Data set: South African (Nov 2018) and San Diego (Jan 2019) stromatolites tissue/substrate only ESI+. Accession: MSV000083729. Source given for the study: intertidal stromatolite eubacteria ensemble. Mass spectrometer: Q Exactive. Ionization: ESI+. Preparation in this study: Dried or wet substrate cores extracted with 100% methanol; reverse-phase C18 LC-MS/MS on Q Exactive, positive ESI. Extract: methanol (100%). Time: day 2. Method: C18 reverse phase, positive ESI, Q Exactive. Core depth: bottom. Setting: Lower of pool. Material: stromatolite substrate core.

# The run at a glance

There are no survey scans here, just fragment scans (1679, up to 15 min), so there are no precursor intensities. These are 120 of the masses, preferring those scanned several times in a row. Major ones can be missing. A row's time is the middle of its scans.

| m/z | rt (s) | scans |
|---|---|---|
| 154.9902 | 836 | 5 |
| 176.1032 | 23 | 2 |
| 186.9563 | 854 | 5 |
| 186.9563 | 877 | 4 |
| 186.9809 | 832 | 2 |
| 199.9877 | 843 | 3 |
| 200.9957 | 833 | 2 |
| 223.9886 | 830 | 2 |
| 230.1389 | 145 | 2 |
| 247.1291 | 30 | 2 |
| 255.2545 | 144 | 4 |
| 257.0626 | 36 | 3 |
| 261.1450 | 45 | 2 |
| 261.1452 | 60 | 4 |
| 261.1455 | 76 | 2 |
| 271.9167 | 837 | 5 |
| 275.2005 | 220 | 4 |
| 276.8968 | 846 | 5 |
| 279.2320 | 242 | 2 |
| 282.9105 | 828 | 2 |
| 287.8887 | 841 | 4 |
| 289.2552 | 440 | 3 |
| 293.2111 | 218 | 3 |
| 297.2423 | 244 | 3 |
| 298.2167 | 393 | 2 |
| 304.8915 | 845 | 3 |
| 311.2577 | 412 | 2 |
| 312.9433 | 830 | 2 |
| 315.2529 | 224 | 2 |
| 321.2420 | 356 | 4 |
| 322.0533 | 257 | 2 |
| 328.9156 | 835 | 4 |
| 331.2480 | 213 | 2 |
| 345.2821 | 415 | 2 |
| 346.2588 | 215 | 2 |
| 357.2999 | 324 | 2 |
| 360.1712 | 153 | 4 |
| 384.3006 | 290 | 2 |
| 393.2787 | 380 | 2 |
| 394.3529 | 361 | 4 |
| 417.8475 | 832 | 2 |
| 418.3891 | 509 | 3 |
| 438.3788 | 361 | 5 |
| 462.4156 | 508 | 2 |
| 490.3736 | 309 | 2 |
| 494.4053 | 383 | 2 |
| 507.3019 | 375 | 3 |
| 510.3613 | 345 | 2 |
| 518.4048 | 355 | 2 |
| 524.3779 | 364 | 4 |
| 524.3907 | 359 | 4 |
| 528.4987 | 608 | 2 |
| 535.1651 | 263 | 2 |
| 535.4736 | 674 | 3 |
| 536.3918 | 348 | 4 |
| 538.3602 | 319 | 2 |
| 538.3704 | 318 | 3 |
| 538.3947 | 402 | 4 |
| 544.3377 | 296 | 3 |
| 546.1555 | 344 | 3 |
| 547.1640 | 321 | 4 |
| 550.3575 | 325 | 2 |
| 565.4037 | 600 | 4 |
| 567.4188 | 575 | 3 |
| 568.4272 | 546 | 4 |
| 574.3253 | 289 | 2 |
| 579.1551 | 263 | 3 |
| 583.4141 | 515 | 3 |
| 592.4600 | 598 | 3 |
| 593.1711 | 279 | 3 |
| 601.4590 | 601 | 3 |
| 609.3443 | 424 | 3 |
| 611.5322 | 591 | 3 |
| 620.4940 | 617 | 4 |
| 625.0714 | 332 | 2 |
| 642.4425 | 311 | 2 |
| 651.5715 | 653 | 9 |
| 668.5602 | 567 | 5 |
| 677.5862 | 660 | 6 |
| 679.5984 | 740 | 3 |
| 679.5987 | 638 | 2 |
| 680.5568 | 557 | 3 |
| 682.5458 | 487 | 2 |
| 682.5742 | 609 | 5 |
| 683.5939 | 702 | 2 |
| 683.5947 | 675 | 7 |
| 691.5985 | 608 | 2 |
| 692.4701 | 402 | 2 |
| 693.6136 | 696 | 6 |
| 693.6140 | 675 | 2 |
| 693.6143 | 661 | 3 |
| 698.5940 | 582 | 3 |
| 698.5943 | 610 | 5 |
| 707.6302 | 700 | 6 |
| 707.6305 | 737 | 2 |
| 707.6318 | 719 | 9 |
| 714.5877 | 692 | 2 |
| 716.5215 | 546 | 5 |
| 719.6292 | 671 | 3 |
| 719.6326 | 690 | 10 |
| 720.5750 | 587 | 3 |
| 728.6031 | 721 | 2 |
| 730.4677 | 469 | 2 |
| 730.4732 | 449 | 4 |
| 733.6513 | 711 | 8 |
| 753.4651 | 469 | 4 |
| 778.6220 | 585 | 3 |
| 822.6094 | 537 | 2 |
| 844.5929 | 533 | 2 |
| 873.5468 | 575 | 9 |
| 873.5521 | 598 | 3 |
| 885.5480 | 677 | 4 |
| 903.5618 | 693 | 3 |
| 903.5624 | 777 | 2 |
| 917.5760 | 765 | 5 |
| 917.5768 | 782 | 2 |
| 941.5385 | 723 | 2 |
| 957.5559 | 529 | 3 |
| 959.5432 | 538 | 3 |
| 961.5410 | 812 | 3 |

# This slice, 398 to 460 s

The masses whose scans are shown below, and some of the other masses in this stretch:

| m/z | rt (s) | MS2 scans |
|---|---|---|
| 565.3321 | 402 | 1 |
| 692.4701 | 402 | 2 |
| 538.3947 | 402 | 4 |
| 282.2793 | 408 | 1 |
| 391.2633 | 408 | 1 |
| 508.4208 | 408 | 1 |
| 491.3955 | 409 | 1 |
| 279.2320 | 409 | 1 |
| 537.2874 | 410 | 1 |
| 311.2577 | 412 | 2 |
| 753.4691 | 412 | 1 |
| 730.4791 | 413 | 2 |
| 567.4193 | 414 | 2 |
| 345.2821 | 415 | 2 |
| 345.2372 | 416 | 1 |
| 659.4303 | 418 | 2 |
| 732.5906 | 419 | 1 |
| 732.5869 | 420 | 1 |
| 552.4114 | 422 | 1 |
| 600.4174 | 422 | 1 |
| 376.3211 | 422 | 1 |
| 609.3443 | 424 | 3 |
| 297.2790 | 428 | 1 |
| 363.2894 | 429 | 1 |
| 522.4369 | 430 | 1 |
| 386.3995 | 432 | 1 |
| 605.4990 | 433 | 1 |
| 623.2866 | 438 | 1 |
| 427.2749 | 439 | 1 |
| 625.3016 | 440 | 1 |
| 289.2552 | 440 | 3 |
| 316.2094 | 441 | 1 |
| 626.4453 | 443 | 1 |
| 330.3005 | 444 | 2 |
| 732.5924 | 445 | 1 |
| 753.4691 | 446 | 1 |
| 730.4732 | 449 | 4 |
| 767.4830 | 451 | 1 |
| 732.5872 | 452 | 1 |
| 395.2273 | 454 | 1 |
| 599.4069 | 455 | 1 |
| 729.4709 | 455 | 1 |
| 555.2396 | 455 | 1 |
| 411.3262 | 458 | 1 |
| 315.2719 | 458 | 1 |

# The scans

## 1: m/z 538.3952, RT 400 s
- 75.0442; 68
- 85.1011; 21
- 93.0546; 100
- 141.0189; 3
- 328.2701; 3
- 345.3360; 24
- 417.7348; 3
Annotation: C27H56NO9+; most likely C27H52O9 as [M+NH4]+. No structure assigned. Class: Organooxygen compounds.
Ranked candidates for C27H52O9 [M+NH4]+:
  CCCCCCCCCCCCCCCCCCOCC(O)COC1OC(C(=O)O)C(O)C(O)C1O (in silico) 0.14
  CCCCCCCCCCCCCCCCCCOCC(CO)OC1OC(C(=O)O)C(O)C(O)C1O (in silico) 0.03
  other 0.83
Peak assignments:
  m/z 345.3360 C21H45O3+
  m/z 93.0546 C3H9O3+
  m/z 85.1011 C6H13+
  m/z 75.0442 C3H7O2+

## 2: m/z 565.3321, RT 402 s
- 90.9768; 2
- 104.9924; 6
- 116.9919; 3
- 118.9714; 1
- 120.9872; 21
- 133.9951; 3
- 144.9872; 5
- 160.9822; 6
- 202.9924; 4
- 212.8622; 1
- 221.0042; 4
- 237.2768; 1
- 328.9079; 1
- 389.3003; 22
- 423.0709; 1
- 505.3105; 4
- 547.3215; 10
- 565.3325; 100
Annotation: Elutes with scan 1, and the two masses fit one molecule, C27H52O9, as [M+NH4]+ there and [M+2Na-H]+ here. From this scan alone: Best formula C28H53O7PS as [M+H]+; not identified further.
Peak assignments:
  m/z 565.3325 precursor
  m/z 547.3215 C28H52O6PS+ loss of H2O
  m/z 505.3105 C26H50O5PS+ loss of C2H4O2
  m/z 202.9924 C7H8O3PS+

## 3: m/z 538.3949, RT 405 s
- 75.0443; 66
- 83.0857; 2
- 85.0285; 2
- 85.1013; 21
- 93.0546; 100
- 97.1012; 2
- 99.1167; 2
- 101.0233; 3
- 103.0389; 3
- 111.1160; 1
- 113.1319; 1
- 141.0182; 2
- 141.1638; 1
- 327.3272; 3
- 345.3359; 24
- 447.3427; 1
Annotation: C27H56NO9+; most likely C27H52O9 as [M+NH4]+. No structure assigned. Class: Organooxygen compounds.
Ranked candidates for C27H52O9 [M+NH4]+:
  CCCCCCCCCCCCCCCCCCOCC(O)COC1OC(C(=O)O)C(O)C(O)C1O (in silico) 0.14
  CCCCCCCCCCCCCCCCCCOCC(CO)OC1OC(C(=O)O)C(O)C(O)C1O (in silico) 0.03
  other 0.83
Peak assignments:
  m/z 345.3359 C21H45O3+
  m/z 93.0546 C3H9O3+
  m/z 85.1013 C6H13+
  m/z 75.0443 C3H7O2+

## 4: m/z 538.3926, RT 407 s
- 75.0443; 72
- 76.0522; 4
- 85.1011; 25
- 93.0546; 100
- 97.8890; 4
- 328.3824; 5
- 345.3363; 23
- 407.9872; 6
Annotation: C27H56NO9+; most likely C27H52O9 as [M+NH4]+. No structure assigned. Class: Organooxygen compounds.
Ranked candidates for C27H52O9 [M+NH4]+:
  CCCCCCCCCCCCCCCCCCOCC(O)COC1OC(C(=O)O)C(O)C(O)C1O (in silico) 0.14
  CCCCCCCCCCCCCCCCCCOCC(CO)OC1OC(C(=O)O)C(O)C(O)C1O (in silico) 0.03
  other 0.83
Peak assignments:
  m/z 345.3363 C21H45O3+
  m/z 93.0546 C3H9O3+
  m/z 85.1011 C6H13+
  m/z 75.0443 C3H7O2+

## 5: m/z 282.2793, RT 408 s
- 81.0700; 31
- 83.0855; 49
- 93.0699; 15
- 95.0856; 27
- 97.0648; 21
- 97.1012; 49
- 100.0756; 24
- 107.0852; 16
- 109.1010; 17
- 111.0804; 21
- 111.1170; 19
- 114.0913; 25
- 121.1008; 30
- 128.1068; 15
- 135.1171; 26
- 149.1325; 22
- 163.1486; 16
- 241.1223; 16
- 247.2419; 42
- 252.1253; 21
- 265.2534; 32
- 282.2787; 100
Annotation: [M+H]+ of C18H35NO. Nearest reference: FA 18:1 amide; the fit is partial. (fatty acid amide).
Peak assignments:
  m/z 282.2787 precursor
  m/z 265.2534 C18H33O+ loss of NH3
  m/z 247.2419 C18H31+ loss of H2O + NH3
  m/z 149.1325 C11H17+
  m/z 135.1171 C10H15+
  m/z 128.1068 C7H14NO+
  m/z 121.1008 C9H13+
  m/z 114.0913 C6H12NO+
  m/z 111.1170 C8H15+
  m/z 109.1010 C8H13+
  m/z 107.0852 C8H11+
  m/z 100.0756 C5H10NO+
  m/z 97.1012 C7H13+
  m/z 95.0856 C7H11+
  m/z 93.0699 C7H9+
  m/z 83.0855 C6H11+
  m/z 81.0700 C6H9+

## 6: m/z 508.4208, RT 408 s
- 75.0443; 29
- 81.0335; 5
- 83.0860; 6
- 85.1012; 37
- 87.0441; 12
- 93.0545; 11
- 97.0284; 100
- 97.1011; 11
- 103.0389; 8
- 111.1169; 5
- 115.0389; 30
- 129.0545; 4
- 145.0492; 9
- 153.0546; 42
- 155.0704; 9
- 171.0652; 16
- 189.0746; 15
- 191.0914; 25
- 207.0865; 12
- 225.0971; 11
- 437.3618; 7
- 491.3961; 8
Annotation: C27H58NO7+; most likely C27H54O7 as [M+NH4]+. No structure assigned.
Peak assignments:
  m/z 491.3961 C27H55O7+ loss of NH3
  m/z 437.3618 C27H49O4+
  m/z 225.0971 C8H17O7+
  m/z 207.0865 C8H15O6+
  m/z 191.0914 C8H15O5+
  m/z 171.0652 C8H11O4+
  m/z 155.0704 C8H11O3+
  m/z 153.0546 C8H9O3+
  m/z 145.0492 C6H9O4+
  m/z 129.0545 C6H9O3+
  m/z 115.0389 C5H7O3+
  m/z 111.1169 C8H15+
  m/z 103.0389 C4H7O3+
  m/z 97.1011 C7H13+
  m/z 97.0284 C5H5O2+
  m/z 93.0545 C3H9O3+
  m/z 87.0441 C4H7O2+
  m/z 85.1012 C6H13+
  m/z 83.0860 C6H11+
  m/z 81.0335 C5H5O+
  m/z 75.0443 C3H7O2+

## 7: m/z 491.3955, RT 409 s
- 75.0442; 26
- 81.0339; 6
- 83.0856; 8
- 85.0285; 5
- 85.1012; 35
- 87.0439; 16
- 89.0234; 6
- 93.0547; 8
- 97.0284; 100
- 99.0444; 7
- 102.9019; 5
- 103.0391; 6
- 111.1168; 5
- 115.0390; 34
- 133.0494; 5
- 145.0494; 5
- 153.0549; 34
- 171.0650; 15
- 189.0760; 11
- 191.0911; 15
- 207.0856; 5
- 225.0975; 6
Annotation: Comes out with scan 6, and together they fit one molecule, C27H54O7, as [M+NH4]+ there and [M+H]+ here. So this ion is probably C27H55O7+.
Peak assignments:
  m/z 225.0975 C8H17O7+
  m/z 207.0856 C8H15O6+
  m/z 191.0911 C8H15O5+
  m/z 189.0760 C8H13O5+
  m/z 171.0650 C8H11O4+
  m/z 153.0549 C8H9O3+
  m/z 145.0494 C6H9O4+
  m/z 133.0494 C5H9O4+
  m/z 115.0390 C5H7O3+
  m/z 111.1168 C8H15+
  m/z 103.0391 C4H7O3+
  m/z 99.0444 C5H7O2+
  m/z 97.0284 C5H5O2+
  m/z 93.0547 C3H9O3+
  m/z 89.0234 C3H5O3+
  m/z 87.0439 C4H7O2+
  m/z 85.1012 C6H13+
  m/z 85.0285 C4H5O2+
  m/z 83.0856 C6H11+
  m/z 81.0339 C5H5O+
  m/z 75.0442 C3H7O2+

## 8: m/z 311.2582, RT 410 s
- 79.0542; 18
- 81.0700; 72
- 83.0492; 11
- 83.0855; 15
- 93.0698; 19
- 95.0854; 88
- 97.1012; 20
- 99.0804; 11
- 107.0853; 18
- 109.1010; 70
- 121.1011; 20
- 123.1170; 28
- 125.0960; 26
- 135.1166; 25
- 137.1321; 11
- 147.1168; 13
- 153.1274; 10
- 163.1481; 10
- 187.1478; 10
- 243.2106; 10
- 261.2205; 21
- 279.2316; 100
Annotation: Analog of FA 18:2;O; mass difference +14.0157, +CH2. That gives C19H34O3 ([M+H]+). Suggests one more CH2 (methylated form or homolog). The link is tentative.
Peak assignments:
  m/z 279.2316 C18H31O2+ loss of CH4O
  m/z 261.2205 C18H29O+
  m/z 243.2106 C18H27+
  m/z 163.1481 C12H19+
  m/z 153.1274 C10H17O+
  m/z 147.1168 C11H15+
  m/z 137.1321 C10H17+
  m/z 135.1166 C10H15+
  m/z 125.0960 C8H13O+
  m/z 123.1170 C9H15+
  m/z 121.1011 C9H13+
  m/z 109.1010 C8H13+
  m/z 107.0853 C8H11+
  m/z 99.0804 C6H11O+
  m/z 97.1012 C7H13+
  m/z 95.0854 C7H11+
  m/z 93.0698 C7H9+
  m/z 83.0855 C6H11+
  m/z 81.0700 C6H9+
  m/z 79.0542 C6H7+

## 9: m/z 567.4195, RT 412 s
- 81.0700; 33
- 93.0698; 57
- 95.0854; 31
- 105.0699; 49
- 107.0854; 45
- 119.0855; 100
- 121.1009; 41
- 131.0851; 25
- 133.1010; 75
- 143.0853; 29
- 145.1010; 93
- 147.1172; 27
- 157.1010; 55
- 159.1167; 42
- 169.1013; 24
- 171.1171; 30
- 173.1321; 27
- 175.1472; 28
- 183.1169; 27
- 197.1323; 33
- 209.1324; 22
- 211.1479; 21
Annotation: Composition C40H55O2+; not identified further.
Peak assignments:
  m/z 211.1479 C16H19+
  m/z 209.1324 C16H17+
  m/z 197.1323 C15H17+
  m/z 183.1169 C14H15+
  m/z 175.1472 C13H19+
  m/z 173.1321 C13H17+
  m/z 171.1171 C13H15+
  m/z 169.1013 C13H13+
  m/z 159.1167 C12H15+
  m/z 157.1010 C12H13+
  m/z 147.1172 C11H15+
  m/z 145.1010 C11H13+
  m/z 143.0853 C11H11+
  m/z 133.1010 C10H13+
  m/z 131.0851 C10H11+
  m/z 121.1009 C9H13+
  m/z 119.0855 C9H11+
  m/z 107.0854 C8H11+
  m/z 105.0699 C8H9+
  m/z 95.0854 C7H11+
  m/z 93.0698 C7H9+
  m/z 81.0700 C6H9+

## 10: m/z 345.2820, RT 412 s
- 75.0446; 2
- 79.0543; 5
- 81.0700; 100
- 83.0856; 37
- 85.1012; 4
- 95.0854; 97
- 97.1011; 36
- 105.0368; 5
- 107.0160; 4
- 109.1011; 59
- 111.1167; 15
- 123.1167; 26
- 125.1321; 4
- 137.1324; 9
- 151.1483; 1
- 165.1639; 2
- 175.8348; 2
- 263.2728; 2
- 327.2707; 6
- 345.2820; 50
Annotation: Formula C20H40O2S ([M+H]+), rings plus double bonds: 1. No structure assigned.
Peak assignments:
  m/z 345.2820 precursor
  m/z 327.2707 C20H39OS+ loss of H2O
  m/z 137.1324 C10H17+
  m/z 123.1167 C9H15+
  m/z 111.1167 C8H15+
  m/z 109.1011 C8H13+
  m/z 105.0368 C4H9OS+
  m/z 97.1011 C7H13+
  m/z 95.0854 C7H11+
  m/z 85.1012 C6H13+
  m/z 83.0856 C6H11+
  m/z 81.0700 C6H9+
  m/z 79.0543 C6H7+

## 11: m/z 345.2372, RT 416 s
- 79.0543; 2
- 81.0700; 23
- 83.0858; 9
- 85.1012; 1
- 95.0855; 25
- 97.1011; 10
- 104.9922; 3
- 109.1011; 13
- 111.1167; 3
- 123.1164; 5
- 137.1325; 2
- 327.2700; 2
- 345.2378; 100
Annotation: Formula candidates: C17H33N2O5+ 0.42. Fragments with one fitting formula: 137.1325 C10H17+, 123.1164 C9H15+, 111.1167 C8H15+, 109.1011 C8H13+, 97.1011 C7H13+, 95.0855 C7H11+, 85.1012 C6H13+, 83.0858 C6H11+, 81.0700 C6H9+, 79.0543 C6H7+.

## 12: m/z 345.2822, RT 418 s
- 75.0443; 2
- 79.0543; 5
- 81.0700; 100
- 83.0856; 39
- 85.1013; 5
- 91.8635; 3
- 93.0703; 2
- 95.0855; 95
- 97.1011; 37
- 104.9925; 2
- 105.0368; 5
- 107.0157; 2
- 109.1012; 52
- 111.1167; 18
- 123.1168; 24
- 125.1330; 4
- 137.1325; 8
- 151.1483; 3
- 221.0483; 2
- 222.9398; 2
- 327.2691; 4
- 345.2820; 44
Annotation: Formula C20H40O2S ([M+H]+), rings plus double bonds: 1. No structure assigned.
Peak assignments:
  m/z 345.2820 precursor
  m/z 137.1325 C10H17+
  m/z 125.1330 C9H17+
  m/z 123.1168 C9H15+
  m/z 111.1167 C8H15+
  m/z 109.1012 C8H13+
  m/z 105.0368 C4H9OS+
  m/z 97.1011 C7H13+
  m/z 95.0855 C7H11+
  m/z 85.1013 C6H13+
  m/z 83.0856 C6H11+
  m/z 81.0700 C6H9+
  m/z 79.0543 C6H7+

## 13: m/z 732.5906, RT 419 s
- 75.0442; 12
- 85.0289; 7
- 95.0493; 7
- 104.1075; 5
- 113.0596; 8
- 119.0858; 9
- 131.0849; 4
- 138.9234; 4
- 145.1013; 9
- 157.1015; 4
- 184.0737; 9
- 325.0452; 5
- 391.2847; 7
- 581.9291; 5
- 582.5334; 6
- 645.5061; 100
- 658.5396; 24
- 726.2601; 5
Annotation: Fragments with one fitting formula: 145.1013 C11H13+, 119.0858 C9H11+, 113.0596 C6H9O2+, 104.1075 C5H14NO+, 95.0493 C6H7O+, 85.0289 C4H5O2+, 75.0442 C3H7O2+.

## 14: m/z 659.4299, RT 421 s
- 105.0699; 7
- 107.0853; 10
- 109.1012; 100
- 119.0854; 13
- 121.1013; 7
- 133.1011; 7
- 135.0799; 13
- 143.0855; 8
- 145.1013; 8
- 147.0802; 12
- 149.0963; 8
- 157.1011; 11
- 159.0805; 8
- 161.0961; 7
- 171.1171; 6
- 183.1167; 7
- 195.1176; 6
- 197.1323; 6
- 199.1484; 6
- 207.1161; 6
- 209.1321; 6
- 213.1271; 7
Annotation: C42H58O6, seen as [M+H]+. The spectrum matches Fucoxanthin, CC(=O)OC1CC(C)(C)C(=C=CC(C)=CC=CC(C)=CC=CC=C(C)C=CC=C(C)C(=O)CC23OC2(C)CC(O)CC3(C)C)C(C)(O)C1 (MSI level 2).
Peak assignments:
  m/z 213.1271 C15H17O+
  m/z 209.1321 C16H17+
  m/z 207.1161 C16H15+
  m/z 199.1484 C15H19+
  m/z 197.1323 C15H17+
  m/z 195.1176 C15H15+
  m/z 183.1167 C14H15+
  m/z 171.1171 C13H15+
  m/z 161.0961 C11H13O+
  m/z 159.0805 C11H11O+
  m/z 157.1011 C12H13+
  m/z 149.0963 C10H13O+
  m/z 147.0802 C10H11O+
  m/z 145.1013 C11H13+
  m/z 143.0855 C11H11+
  m/z 135.0799 C9H11O+
  m/z 133.1011 C10H13+
  m/z 121.1013 C9H13+
  m/z 119.0854 C9H11+
  m/z 109.1012 C8H13+
  m/z 107.0853 C8H11+
  m/z 105.0699 C8H9+

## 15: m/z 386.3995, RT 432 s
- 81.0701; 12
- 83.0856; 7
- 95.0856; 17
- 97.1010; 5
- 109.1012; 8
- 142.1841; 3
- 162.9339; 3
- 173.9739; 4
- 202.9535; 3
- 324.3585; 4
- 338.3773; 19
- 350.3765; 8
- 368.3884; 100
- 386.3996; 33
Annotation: C24H52NO2+; most likely C24H51NO2 as [M+H]+. No structure assigned.
Peak assignments:
  m/z 386.3996 precursor
  m/z 368.3884 C24H50NO+ loss of H2O
  m/z 338.3773 C23H48N+ loss of CH4O2
  m/z 109.1012 C8H13+
  m/z 97.1010 C7H13+
  m/z 95.0856 C7H11+
  m/z 83.0856 C6H11+
  m/z 81.0701 C6H9+

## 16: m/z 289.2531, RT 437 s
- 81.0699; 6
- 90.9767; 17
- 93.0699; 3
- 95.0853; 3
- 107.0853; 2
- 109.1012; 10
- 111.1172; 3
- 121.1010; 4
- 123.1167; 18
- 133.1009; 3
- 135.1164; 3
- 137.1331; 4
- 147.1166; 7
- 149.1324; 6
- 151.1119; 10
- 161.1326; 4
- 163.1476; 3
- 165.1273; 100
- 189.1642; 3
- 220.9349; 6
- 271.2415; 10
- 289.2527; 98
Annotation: Formula only (level 4): ion C20H33O+; adduct uncertain.
Peak assignments:
  m/z 289.2527 precursor
  m/z 271.2415 C20H31+ loss of H2O
  m/z 165.1273 C11H17O+
  m/z 161.1326 C12H17+
  m/z 151.1119 C10H15O+
  m/z 149.1324 C11H17+
  m/z 147.1166 C11H15+
  m/z 137.1331 C10H17+
  m/z 123.1167 C9H15+
  m/z 121.1010 C9H13+
  m/z 109.1012 C8H13+
  m/z 81.0699 C6H9+

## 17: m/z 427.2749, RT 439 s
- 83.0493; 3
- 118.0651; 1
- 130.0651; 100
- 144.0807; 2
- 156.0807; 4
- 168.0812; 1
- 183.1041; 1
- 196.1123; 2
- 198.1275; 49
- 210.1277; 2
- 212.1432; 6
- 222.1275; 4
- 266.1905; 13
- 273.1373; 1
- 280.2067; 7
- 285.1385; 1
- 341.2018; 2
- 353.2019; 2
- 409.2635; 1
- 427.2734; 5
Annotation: C29H35N2O+; most likely C29H34N2O as [M+H]+. No structure assigned. Class: Indoles and derivatives.
Peak assignments:
  m/z 427.2734 precursor
  m/z 280.2067 C20H26N+
  m/z 266.1905 C19H24N+
  m/z 212.1432 C15H18N+
  m/z 198.1275 C14H16N+
  m/z 156.0807 C11H10N+
  m/z 130.0651 C9H8N+

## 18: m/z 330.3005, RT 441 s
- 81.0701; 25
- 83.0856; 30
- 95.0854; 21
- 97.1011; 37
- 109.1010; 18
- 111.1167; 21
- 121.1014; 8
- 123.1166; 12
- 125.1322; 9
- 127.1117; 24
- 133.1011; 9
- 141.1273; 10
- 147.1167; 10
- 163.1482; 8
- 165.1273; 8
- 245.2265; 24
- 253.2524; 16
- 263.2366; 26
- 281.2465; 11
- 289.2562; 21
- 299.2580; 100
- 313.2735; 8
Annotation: C19H40NO3+; most likely C19H36O3 as [M+NH4]+. No structure assigned. Class: Fatty Acyls.
Peak assignments:
  m/z 313.2735 C19H37O3+ loss of NH3
  m/z 299.2580 C18H35O3+ loss of CH5N
  m/z 281.2465 C18H33O2+
  m/z 263.2366 C18H31O+
  m/z 253.2524 C17H33O+ loss of C2H7NO2
  m/z 245.2265 C18H29+
  m/z 165.1273 C11H17O+
  m/z 163.1482 C12H19+
  m/z 147.1167 C11H15+
  m/z 141.1273 C9H17O+
  m/z 133.1011 C10H13+
  m/z 127.1117 C8H15O+
  m/z 125.1322 C9H17+
  m/z 123.1166 C9H15+
  m/z 121.1014 C9H13+
  m/z 111.1167 C8H15+
  m/z 109.1010 C8H13+
  m/z 97.1011 C7H13+
  m/z 95.0854 C7H11+
  m/z 83.0856 C6H11+
  m/z 81.0701 C6H9+

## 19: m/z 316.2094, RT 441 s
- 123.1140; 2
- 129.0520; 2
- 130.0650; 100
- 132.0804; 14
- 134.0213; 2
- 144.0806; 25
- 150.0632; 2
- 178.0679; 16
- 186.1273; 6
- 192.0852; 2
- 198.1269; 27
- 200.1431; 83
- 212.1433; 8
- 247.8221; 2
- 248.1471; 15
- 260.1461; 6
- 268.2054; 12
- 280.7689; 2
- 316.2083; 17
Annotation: Tentative composition C20H30NS+.
Peak assignments:
  m/z 316.2083 precursor
  m/z 268.2054 C19H26N+ loss of CH4S
  m/z 260.1461 C16H22NS+ loss of C4H8
  m/z 248.1471 C15H22NS+ loss of C5H8
  m/z 212.1433 C15H18N+
  m/z 200.1431 C14H18N+
  m/z 198.1269 C14H16N+
  m/z 186.1273 C13H16N+
  m/z 178.0679 C10H12NS+
  m/z 144.0806 C10H10N+
  m/z 132.0804 C9H10N+
  m/z 130.0650 C9H8N+

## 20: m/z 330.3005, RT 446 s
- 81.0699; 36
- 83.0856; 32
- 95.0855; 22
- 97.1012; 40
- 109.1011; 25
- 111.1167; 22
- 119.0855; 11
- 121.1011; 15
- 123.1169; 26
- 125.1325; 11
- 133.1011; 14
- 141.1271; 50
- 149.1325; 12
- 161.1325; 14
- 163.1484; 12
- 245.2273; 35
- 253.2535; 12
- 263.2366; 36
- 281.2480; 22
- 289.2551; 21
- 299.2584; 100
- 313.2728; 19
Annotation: Composition C19H40NO3+; not identified further. Class: Fatty Acyls.
Peak assignments:
  m/z 313.2728 C19H37O3+ loss of NH3
  m/z 299.2584 C18H35O3+ loss of CH5N
  m/z 281.2480 C18H33O2+
  m/z 263.2366 C18H31O+
  m/z 253.2535 C17H33O+ loss of C2H7NO2
  m/z 245.2273 C18H29+
  m/z 163.1484 C12H19+
  m/z 161.1325 C12H17+
  m/z 149.1325 C11H17+
  m/z 141.1271 C9H17O+
  m/z 133.1011 C10H13+
  m/z 125.1325 C9H17+
  m/z 123.1169 C9H15+
  m/z 121.1011 C9H13+
  m/z 119.0855 C9H11+
  m/z 111.1167 C8H15+
  m/z 109.1011 C8H13+
  m/z 97.1012 C7H13+
  m/z 95.0855 C7H11+
  m/z 83.0856 C6H11+
  m/z 81.0699 C6H9+

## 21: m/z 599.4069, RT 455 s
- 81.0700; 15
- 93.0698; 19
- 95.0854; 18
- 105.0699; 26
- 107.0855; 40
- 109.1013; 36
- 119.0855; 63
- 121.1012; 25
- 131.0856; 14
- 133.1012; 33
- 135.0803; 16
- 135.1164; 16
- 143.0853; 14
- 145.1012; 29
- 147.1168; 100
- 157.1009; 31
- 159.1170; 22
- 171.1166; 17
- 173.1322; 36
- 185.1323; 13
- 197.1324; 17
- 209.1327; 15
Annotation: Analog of Astaxanthin (CC(C=CC=C(C)C=CC1C(C)C(=O)C(=O)CC1(C)C)=CC=CC=C(C)C=CC=C(C)C=CC1C(C)C(=O)C(=O)CC1(C)C); mass difference +2.0157, +H2. Likely C40H54O4, observed as [M+H]+. Probably two more hydrogens (a reduced form); the site is not known.
Peak assignments:
  m/z 209.1327 C16H17+
  m/z 197.1324 C15H17+
  m/z 185.1323 C14H17+
  m/z 173.1322 C13H17+
  m/z 171.1166 C13H15+
  m/z 159.1170 C12H15+
  m/z 157.1009 C12H13+
  m/z 147.1168 C11H15+
  m/z 145.1012 C11H13+
  m/z 143.0853 C11H11+
  m/z 135.1164 C10H15+
  m/z 135.0803 C9H11O+
  m/z 133.1012 C10H13+
  m/z 131.0856 C10H11+
  m/z 121.1012 C9H13+
  m/z 119.0855 C9H11+
  m/z 109.1013 C8H13+
  m/z 107.0855 C8H11+
  m/z 105.0699 C8H9+
  m/z 95.0854 C7H11+
  m/z 93.0698 C7H9+
  m/z 81.0700 C6H9+

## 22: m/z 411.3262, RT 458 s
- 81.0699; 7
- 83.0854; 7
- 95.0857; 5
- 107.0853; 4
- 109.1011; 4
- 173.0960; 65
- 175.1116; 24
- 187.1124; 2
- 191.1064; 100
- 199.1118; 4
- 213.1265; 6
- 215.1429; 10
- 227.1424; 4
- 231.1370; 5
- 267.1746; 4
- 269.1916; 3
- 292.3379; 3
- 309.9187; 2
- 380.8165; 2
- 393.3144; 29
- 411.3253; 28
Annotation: Composition C28H43O2+; not identified further. Class: Steroids and steroid derivatives.
Peak assignments:
  m/z 411.3253 precursor
  m/z 393.3144 C28H41O+ loss of H2O
  m/z 267.1746 C19H23O+
  m/z 231.1370 C15H19O2+
  m/z 227.1424 C16H19O+
  m/z 215.1429 C15H19O+
  m/z 213.1265 C15H17O+
  m/z 191.1064 C12H15O2+
  m/z 175.1116 C12H15O+
  m/z 173.0960 C12H13O+
  m/z 107.0853 C8H11+
  m/z 95.0857 C7H11+
  m/z 83.0854 C6H11+
  m/z 81.0699 C6H9+

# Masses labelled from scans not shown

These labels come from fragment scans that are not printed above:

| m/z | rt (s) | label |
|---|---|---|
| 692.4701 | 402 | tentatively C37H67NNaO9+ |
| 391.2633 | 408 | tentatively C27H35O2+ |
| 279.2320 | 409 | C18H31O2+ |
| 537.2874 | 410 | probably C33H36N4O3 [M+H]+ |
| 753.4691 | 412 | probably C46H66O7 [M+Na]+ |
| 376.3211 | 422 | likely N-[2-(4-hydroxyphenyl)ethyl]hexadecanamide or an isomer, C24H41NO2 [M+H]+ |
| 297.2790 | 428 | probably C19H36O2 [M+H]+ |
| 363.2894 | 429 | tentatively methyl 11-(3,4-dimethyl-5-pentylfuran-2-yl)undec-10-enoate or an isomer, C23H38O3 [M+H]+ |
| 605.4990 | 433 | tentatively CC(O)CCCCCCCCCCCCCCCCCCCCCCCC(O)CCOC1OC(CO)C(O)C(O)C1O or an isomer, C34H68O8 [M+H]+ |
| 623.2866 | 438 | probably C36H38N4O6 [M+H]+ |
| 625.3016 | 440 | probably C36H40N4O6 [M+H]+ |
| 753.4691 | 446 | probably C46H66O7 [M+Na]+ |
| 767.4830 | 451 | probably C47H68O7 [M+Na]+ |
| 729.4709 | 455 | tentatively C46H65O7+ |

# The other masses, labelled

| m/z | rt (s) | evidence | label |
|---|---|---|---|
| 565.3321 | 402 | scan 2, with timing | probably C28H53O7PS [M+H]+, though it may just be [M+2Na-H]+ of the molecule that gives 538.3947 (C27H52O9) |
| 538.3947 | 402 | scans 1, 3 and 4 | probably C27H52O9 [M+NH4]+ |
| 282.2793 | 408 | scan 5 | tentatively FA 18:1 amide or an isomer, C18H35NO [M+H]+, usually a lab contaminant |
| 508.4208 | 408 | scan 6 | probably C27H54O7 [M+NH4]+ |
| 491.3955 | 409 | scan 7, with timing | probably [M+H]+ of the molecule that gives 508.4208 (C27H54O7) |
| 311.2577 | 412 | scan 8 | probably C19H34O3 [M+H]+ |
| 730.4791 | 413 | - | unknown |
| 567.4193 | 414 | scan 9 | C40H55O2+ |
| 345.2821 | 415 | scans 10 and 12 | probably C20H40O2S [M+H]+ |
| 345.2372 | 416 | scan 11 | unknown |
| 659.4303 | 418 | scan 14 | putatively Fucoxanthin, C42H58O6 [M+H]+ |
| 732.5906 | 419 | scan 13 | unknown |
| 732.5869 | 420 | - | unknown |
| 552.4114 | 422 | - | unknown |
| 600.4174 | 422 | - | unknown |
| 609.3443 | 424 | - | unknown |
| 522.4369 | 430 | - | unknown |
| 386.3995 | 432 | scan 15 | probably C24H51NO2 [M+H]+ |
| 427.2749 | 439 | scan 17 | probably C29H34N2O [M+H]+ |
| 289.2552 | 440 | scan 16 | C20H33O+ |
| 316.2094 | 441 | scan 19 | tentatively C20H30NS+ |
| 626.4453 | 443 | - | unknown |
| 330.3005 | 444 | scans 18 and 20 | probably C19H36O3 [M+NH4]+ |
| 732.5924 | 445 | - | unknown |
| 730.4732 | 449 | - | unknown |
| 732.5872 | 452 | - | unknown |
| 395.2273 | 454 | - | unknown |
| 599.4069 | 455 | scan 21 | probably C40H54O4 [M+H]+ |
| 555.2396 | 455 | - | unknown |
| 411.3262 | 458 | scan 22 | C28H43O2+ |
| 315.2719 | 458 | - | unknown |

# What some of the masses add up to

- At 408 s, 2 masses probably come from one molecule, C27H54O7: 508.4208 [M+NH4]+ and 491.3955 [M+H]+.